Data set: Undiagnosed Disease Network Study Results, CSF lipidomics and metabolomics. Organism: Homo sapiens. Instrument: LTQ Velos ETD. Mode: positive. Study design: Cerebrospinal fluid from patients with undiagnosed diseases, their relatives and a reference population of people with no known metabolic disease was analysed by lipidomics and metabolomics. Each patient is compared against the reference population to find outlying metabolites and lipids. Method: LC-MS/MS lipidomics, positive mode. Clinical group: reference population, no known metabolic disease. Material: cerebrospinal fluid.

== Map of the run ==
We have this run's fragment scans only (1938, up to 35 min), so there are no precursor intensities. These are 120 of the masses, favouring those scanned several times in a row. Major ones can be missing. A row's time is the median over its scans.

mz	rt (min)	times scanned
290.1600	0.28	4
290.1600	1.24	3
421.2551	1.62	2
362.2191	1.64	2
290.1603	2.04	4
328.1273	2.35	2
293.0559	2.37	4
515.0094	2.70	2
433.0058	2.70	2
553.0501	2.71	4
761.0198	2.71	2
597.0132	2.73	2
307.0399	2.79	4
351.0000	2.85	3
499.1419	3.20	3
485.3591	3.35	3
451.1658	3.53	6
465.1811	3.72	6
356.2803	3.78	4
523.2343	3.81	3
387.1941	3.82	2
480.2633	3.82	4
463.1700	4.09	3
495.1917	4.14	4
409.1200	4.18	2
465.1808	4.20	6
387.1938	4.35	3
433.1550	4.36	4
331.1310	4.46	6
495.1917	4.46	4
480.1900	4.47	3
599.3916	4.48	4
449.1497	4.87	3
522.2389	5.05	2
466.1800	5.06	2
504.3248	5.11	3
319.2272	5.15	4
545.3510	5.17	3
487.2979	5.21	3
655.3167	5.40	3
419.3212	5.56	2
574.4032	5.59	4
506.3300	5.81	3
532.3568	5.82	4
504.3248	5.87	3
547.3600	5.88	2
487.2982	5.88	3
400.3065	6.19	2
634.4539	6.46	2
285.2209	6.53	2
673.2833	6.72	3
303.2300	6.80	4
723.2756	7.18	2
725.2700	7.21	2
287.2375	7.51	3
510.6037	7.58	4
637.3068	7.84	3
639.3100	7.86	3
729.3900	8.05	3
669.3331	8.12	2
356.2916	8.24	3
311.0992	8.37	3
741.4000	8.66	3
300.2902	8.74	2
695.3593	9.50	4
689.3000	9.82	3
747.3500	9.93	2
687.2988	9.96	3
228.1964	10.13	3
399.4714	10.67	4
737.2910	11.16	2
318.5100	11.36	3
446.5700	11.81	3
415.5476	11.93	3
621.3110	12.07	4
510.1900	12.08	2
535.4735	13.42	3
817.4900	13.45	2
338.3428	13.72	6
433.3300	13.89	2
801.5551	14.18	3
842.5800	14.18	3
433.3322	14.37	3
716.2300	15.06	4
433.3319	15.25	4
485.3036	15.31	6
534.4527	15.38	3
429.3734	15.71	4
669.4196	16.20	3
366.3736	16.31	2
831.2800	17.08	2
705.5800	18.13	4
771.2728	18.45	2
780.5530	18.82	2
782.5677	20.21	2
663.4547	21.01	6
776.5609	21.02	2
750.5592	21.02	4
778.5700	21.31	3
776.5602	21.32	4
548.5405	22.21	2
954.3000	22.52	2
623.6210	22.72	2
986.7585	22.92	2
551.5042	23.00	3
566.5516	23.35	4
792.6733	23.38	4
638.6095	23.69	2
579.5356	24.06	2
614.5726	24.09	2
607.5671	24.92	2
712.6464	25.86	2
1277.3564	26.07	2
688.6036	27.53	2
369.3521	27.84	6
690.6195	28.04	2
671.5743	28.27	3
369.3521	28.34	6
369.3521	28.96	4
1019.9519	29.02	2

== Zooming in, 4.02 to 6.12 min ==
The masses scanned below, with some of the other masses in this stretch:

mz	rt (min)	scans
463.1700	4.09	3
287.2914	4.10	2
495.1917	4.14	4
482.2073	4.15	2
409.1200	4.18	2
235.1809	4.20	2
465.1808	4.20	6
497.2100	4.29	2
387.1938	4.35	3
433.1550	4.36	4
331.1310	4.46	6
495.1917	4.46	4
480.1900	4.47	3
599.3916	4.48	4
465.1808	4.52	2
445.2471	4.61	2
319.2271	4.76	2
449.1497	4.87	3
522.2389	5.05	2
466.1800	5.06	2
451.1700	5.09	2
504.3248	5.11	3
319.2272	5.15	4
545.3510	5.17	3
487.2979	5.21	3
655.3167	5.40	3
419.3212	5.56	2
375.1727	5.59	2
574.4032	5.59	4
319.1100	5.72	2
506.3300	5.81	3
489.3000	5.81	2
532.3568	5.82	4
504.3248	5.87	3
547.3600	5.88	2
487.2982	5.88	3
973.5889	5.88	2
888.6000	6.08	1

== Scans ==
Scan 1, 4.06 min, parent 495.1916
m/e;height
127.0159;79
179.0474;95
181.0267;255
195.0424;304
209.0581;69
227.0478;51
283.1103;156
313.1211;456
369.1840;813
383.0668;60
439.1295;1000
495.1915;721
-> Precursor loses C4H8 to 439.1295. Ranked ion formulas (unconfirmed): C21H37O9P2+ 0.82. Top candidate: [M+H]+ of C21H36O9P2. Assuming C21H37O9P2+: assigned product ions: 439.1295 C17H29O9P2+, 383.0668 C13H21O9P2+, 369.1840 C19H30O5P+, 313.1211 C15H22O5P+, 283.1103 C14H20O4P+, 227.0478 C10H12O4P+, 209.0581 C7H14O5P+, 195.0424 C6H12O5P+, 181.0267 C5H10O5P+, 179.0474 C6H12O4P+, 127.0159 C2H8O4P+.

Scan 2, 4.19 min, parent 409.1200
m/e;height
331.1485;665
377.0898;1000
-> Reads as metal adduct ion. A better scan would help confirm this.

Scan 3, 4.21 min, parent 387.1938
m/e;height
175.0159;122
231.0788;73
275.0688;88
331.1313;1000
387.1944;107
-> Precursor loses C4H8 to 331.1313. Ranked ion formulas (unconfirmed): C19H32O6P+ 0.56; C24H28NaO3+ 0.09. Assuming C19H32O6P+: fragments: 331.1313 C15H24O6P+, 275.0688 C11H16O6P+, 231.0788 C10H16O4P+, 175.0159 C6H8O4P+.

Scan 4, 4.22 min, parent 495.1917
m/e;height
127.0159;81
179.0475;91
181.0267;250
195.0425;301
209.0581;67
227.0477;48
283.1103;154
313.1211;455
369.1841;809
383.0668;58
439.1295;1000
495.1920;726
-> Precursor loses C4H8 to 439.1295. Ranked ion formulas (unconfirmed): C21H37O9P2+ 0.71. Top candidate: [M+H]+ of C21H36O9P2. Assuming C21H37O9P2+: assigned ions: 439.1295 C17H29O9P2+, 383.0668 C13H21O9P2+, 369.1841 C19H30O5P+, 313.1211 C15H22O5P+, 283.1103 C14H20O4P+, 227.0477 C10H12O4P+, 209.0581 C7H14O5P+, 195.0425 C6H12O5P+, 181.0267 C5H10O5P+, 179.0475 C6H12O4P+, 127.0159 C2H8O4P+.

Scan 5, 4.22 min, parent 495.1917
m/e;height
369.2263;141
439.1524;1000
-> Ranked ion formulas (unconfirmed): C22H31N4O7S+ 0.10.

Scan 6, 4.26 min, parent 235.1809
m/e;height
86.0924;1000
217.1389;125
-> C14H23N2O+; most likely C14H22N2O as [M+H]+. No structure assigned.

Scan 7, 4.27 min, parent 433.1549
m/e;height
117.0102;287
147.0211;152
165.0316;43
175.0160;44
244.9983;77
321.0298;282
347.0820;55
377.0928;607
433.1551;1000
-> Tentative composition C19H31O7P2+.
Annotated peaks:
  m/z 147.0211 C5H8O3P+
  m/z 165.0316 C5H10O4P+
  m/z 175.0160 C6H8O4P+
  m/z 244.9983 C5H11O7P2+
  m/z 321.0298 C11H15O7P2+
  m/z 347.0820 C14H21O6P2+ (C5H10O lost)
  m/z 377.0928 C15H23O7P2+ (C4H8 lost)
  m/z 433.1551 C19H31O7P2+ (precursor)
Candidates for C19H30O7P2 [M+H]+, with the chance of each:
  CC(C)(C)c1ccc(OP2(=O)OCC3(COP(=O)(O)C3)CO2)c(C(C)(C)C)c1 (in silico) (16%)
  not listed (84%)

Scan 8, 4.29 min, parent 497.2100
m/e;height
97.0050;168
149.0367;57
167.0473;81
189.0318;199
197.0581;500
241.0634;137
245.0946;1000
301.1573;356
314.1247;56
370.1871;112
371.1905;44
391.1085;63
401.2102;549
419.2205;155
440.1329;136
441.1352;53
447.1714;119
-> Tentative composition C21H39O9P2+.
Annotated peaks:
  m/z 97.0050 CH6O3P+
  m/z 149.0367 C5H10O3P+
  m/z 167.0473 C5H12O4P+
  m/z 189.0318 C7H10O4P+
  m/z 197.0581 C6H14O5P+
  m/z 241.0634 C11H14O4P+
  m/z 245.0946 C11H18O4P+
  m/z 301.1573 C15H26O4P+
  m/z 401.2102 C20H34O6P+ (CH5O3P lost)
  m/z 447.1714 C20H33O7P2+

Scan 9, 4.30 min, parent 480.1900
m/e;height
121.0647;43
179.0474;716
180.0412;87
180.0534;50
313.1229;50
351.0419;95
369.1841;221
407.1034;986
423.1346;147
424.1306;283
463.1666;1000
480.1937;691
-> Ranked ion formulas (unconfirmed): C25H32NNaO5P+ 0.81. Top candidate: [M+Na]+ of C25H32NO5P. Assuming C25H32NNaO5P+: assigned ions: 463.1666 C25H29NaO5P+, 424.1306 C21H24NNaO5P+, 423.1346 C22H25NaO5P+, 407.1034 C21H21NaO5P+, 313.1229 C22H17O2+, 121.0647 C8H9O+.

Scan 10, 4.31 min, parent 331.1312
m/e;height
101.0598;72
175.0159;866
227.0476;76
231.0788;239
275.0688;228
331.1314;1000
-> Tentative composition C15H24O6P+.
Annotated peaks:
  m/z 101.0598 C5H9O2+
  m/z 175.0159 C6H8O4P+
  m/z 227.0476 C10H12O4P+
  m/z 231.0788 C10H16O4P+
  m/z 275.0688 C11H16O6P+ (C4H8 lost)
  m/z 331.1314 C15H24O6P+ (precursor)
Candidates for C15H23O6P [M+H]+, with the chance of each:
  CCCCOP(=O)(OCC1(CO)COC1)Oc1ccccc1 (in silico) (15%)
  not listed (85%)

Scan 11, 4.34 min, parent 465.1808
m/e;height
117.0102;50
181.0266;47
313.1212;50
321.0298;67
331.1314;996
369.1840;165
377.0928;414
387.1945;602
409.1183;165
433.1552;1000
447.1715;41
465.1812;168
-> Precursor loses CH4O to 433.1552, C4H8 to 409.1183. Ranked ion formulas (unconfirmed): C20H35O8P2+ 0.62. Top candidate: [M+H]+ of C20H34O8P2. Assuming C20H35O8P2+: fragments: 447.1715 C20H33O7P2+, 433.1552 C19H31O7P2+, 409.1183 C16H27O8P2+, 377.0928 C15H23O7P2+, 369.1840 C19H30O5P+, 321.0298 C11H15O7P2+, 313.1212 C15H22O5P+, 181.0266 C5H10O5P+.

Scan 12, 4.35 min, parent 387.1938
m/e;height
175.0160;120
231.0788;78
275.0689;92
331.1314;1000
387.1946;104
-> Precursor loses C4H8 to 331.1314. Ranked ion formulas (unconfirmed): C19H32O6P+ 0.52; C24H28NaO3+ 0.08. Assuming C19H32O6P+: assigned ions: 331.1314 C15H24O6P+, 275.0689 C11H16O6P+, 231.0788 C10H16O4P+, 175.0160 C6H8O4P+.

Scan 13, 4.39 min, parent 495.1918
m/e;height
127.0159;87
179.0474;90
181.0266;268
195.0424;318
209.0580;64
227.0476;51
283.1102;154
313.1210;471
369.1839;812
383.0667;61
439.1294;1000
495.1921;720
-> Precursor loses C4H8 to 439.1294. Ranked ion formulas (unconfirmed): C21H37O9P2+ 0.83. Top candidate: [M+H]+ of C21H36O9P2. Assuming C21H37O9P2+: fragments: 439.1294 C17H29O9P2+, 383.0667 C13H21O9P2+, 369.1839 C19H30O5P+, 313.1210 C15H22O5P+, 283.1102 C14H20O4P+, 227.0476 C10H12O4P+, 209.0580 C7H14O5P+, 195.0424 C6H12O5P+, 181.0266 C5H10O5P+, 179.0474 C6H12O4P+, 127.0159 C2H8O4P+.

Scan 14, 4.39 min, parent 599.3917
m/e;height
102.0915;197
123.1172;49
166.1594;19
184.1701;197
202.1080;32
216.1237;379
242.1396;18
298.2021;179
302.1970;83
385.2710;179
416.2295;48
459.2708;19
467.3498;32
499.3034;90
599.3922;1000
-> Ranked ion formulas (unconfirmed): C31H55N2O9+ 0.53. Assuming C31H55N2O9+: fragments: 499.3034 C25H43N2O8+, 467.3498 C26H47N2O5+, 459.2708 C22H39N2O8+, 416.2295 C20H34NO8+, 385.2710 C20H37N2O5+, 302.1970 C15H28NO5+, 298.2021 C16H28NO4+, 242.1396 C12H20NO4+, 216.1237 C10H18NO4+, 202.1080 C9H16NO4+, 184.1701 C11H22NO+, 166.1594 C11H20N+, 123.1172 C9H15+, 102.0915 C5H12NO+.

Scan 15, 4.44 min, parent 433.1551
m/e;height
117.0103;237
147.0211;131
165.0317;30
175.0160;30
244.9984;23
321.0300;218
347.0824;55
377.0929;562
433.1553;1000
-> Tentative composition C19H31O7P2+.
Annotated peaks:
  m/z 147.0211 C5H8O3P+
  m/z 165.0317 C5H10O4P+
  m/z 175.0160 C6H8O4P+
  m/z 244.9984 C5H11O7P2+
  m/z 321.0300 C11H15O7P2+
  m/z 347.0824 C14H21O6P2+ (C5H10O lost)
  m/z 377.0929 C15H23O7P2+ (C4H8 lost)
  m/z 433.1553 C19H31O7P2+ (precursor)
Candidates for C19H30O7P2 [M+H]+, with the chance of each:
  CC(C)(C)c1ccc(OP2(=O)OCC3(COP(=O)(O)C3)CO2)c(C(C)(C)C)c1 (in silico) (16%)
  not listed (84%)

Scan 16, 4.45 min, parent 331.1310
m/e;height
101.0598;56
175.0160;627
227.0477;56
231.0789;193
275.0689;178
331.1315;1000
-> Tentative composition C15H24O6P+.
Annotated peaks:
  m/z 101.0598 C5H9O2+
  m/z 175.0160 C6H8O4P+
  m/z 227.0477 C10H12O4P+
  m/z 231.0789 C10H16O4P+
  m/z 275.0689 C11H16O6P+ (C4H8 lost)
  m/z 331.1315 C15H24O6P+ (precursor)
Candidates for C15H23O6P [M+H]+, with the chance of each:
  CCCCOP(=O)(OCC1(CO)COC1)Oc1ccccc1 (in silico) (15%)
  not listed (85%)

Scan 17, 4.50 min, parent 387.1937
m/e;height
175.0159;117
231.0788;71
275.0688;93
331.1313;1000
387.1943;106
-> Tentative composition C22H23N6O+. Another ion of the same compound would help confirm this.
Annotated peaks:
  m/z 331.1313 C18H15N6O+ (C4H8 lost)
  m/z 387.1943 C22H23N6O+ (precursor)

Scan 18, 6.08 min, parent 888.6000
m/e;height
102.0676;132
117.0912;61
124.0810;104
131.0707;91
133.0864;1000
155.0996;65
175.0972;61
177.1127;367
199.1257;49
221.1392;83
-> Fragments with one fitting formula: 133.0864 C6H13O3+, 131.0707 C6H11O3+, 117.0912 C6H13O2+. Possible markers: 133.0864 (polyethylene glycol unit).

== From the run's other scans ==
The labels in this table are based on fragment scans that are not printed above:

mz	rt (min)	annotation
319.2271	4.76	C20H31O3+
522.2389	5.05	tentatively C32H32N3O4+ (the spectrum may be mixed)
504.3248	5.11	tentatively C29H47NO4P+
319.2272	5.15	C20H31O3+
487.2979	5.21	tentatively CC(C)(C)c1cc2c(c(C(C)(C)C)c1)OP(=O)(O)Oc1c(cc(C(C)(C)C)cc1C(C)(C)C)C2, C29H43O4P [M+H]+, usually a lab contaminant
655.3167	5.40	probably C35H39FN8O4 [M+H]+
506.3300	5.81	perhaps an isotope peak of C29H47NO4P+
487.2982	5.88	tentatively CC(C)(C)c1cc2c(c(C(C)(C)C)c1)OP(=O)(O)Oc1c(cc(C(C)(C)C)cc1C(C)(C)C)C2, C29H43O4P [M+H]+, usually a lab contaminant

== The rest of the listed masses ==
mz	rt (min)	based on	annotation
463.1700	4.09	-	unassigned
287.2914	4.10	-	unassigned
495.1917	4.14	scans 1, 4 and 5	unassigned
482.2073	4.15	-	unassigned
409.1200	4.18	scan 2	probably a metal adduct ion
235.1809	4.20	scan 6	probably C14H22N2O [M+H]+
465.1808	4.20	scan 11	unassigned
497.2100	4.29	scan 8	tentatively C21H39O9P2+
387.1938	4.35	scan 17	tentatively C22H23N6O+
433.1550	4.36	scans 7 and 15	tentatively C19H31O7P2+
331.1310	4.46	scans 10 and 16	tentatively C15H24O6P+
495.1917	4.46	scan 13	unassigned
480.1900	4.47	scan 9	unassigned
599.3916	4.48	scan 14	unassigned
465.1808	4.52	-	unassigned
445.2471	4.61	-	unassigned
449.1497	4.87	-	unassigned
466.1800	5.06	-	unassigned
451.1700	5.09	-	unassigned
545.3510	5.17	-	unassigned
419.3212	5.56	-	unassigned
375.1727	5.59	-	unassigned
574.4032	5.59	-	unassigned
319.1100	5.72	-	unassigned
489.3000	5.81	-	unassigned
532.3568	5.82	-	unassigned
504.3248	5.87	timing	probably [M+NH4]+ of the molecule that gives 487.2982 (C29H43O4P), usually a lab contaminant
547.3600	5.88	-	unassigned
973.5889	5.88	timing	probably [2M+H]+ of the molecule that gives 487.2982 (C29H43O4P), usually a lab contaminant
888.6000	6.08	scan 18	unassigned

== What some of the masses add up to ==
- At 5.88 min, 3 masses probably come from one molecule, tentatively CC(C)(C)c1cc2c(c(C(C)(C)C)c1)OP(=O)(O)Oc1c(cc(C(C)(C)C)cc1C(C)(C)C)C2 (C29H43O4P), usually a lab contaminant: 487.2982 [M+H]+, 504.3248 [M+NH4]+ and 973.5889 [2M+H]+.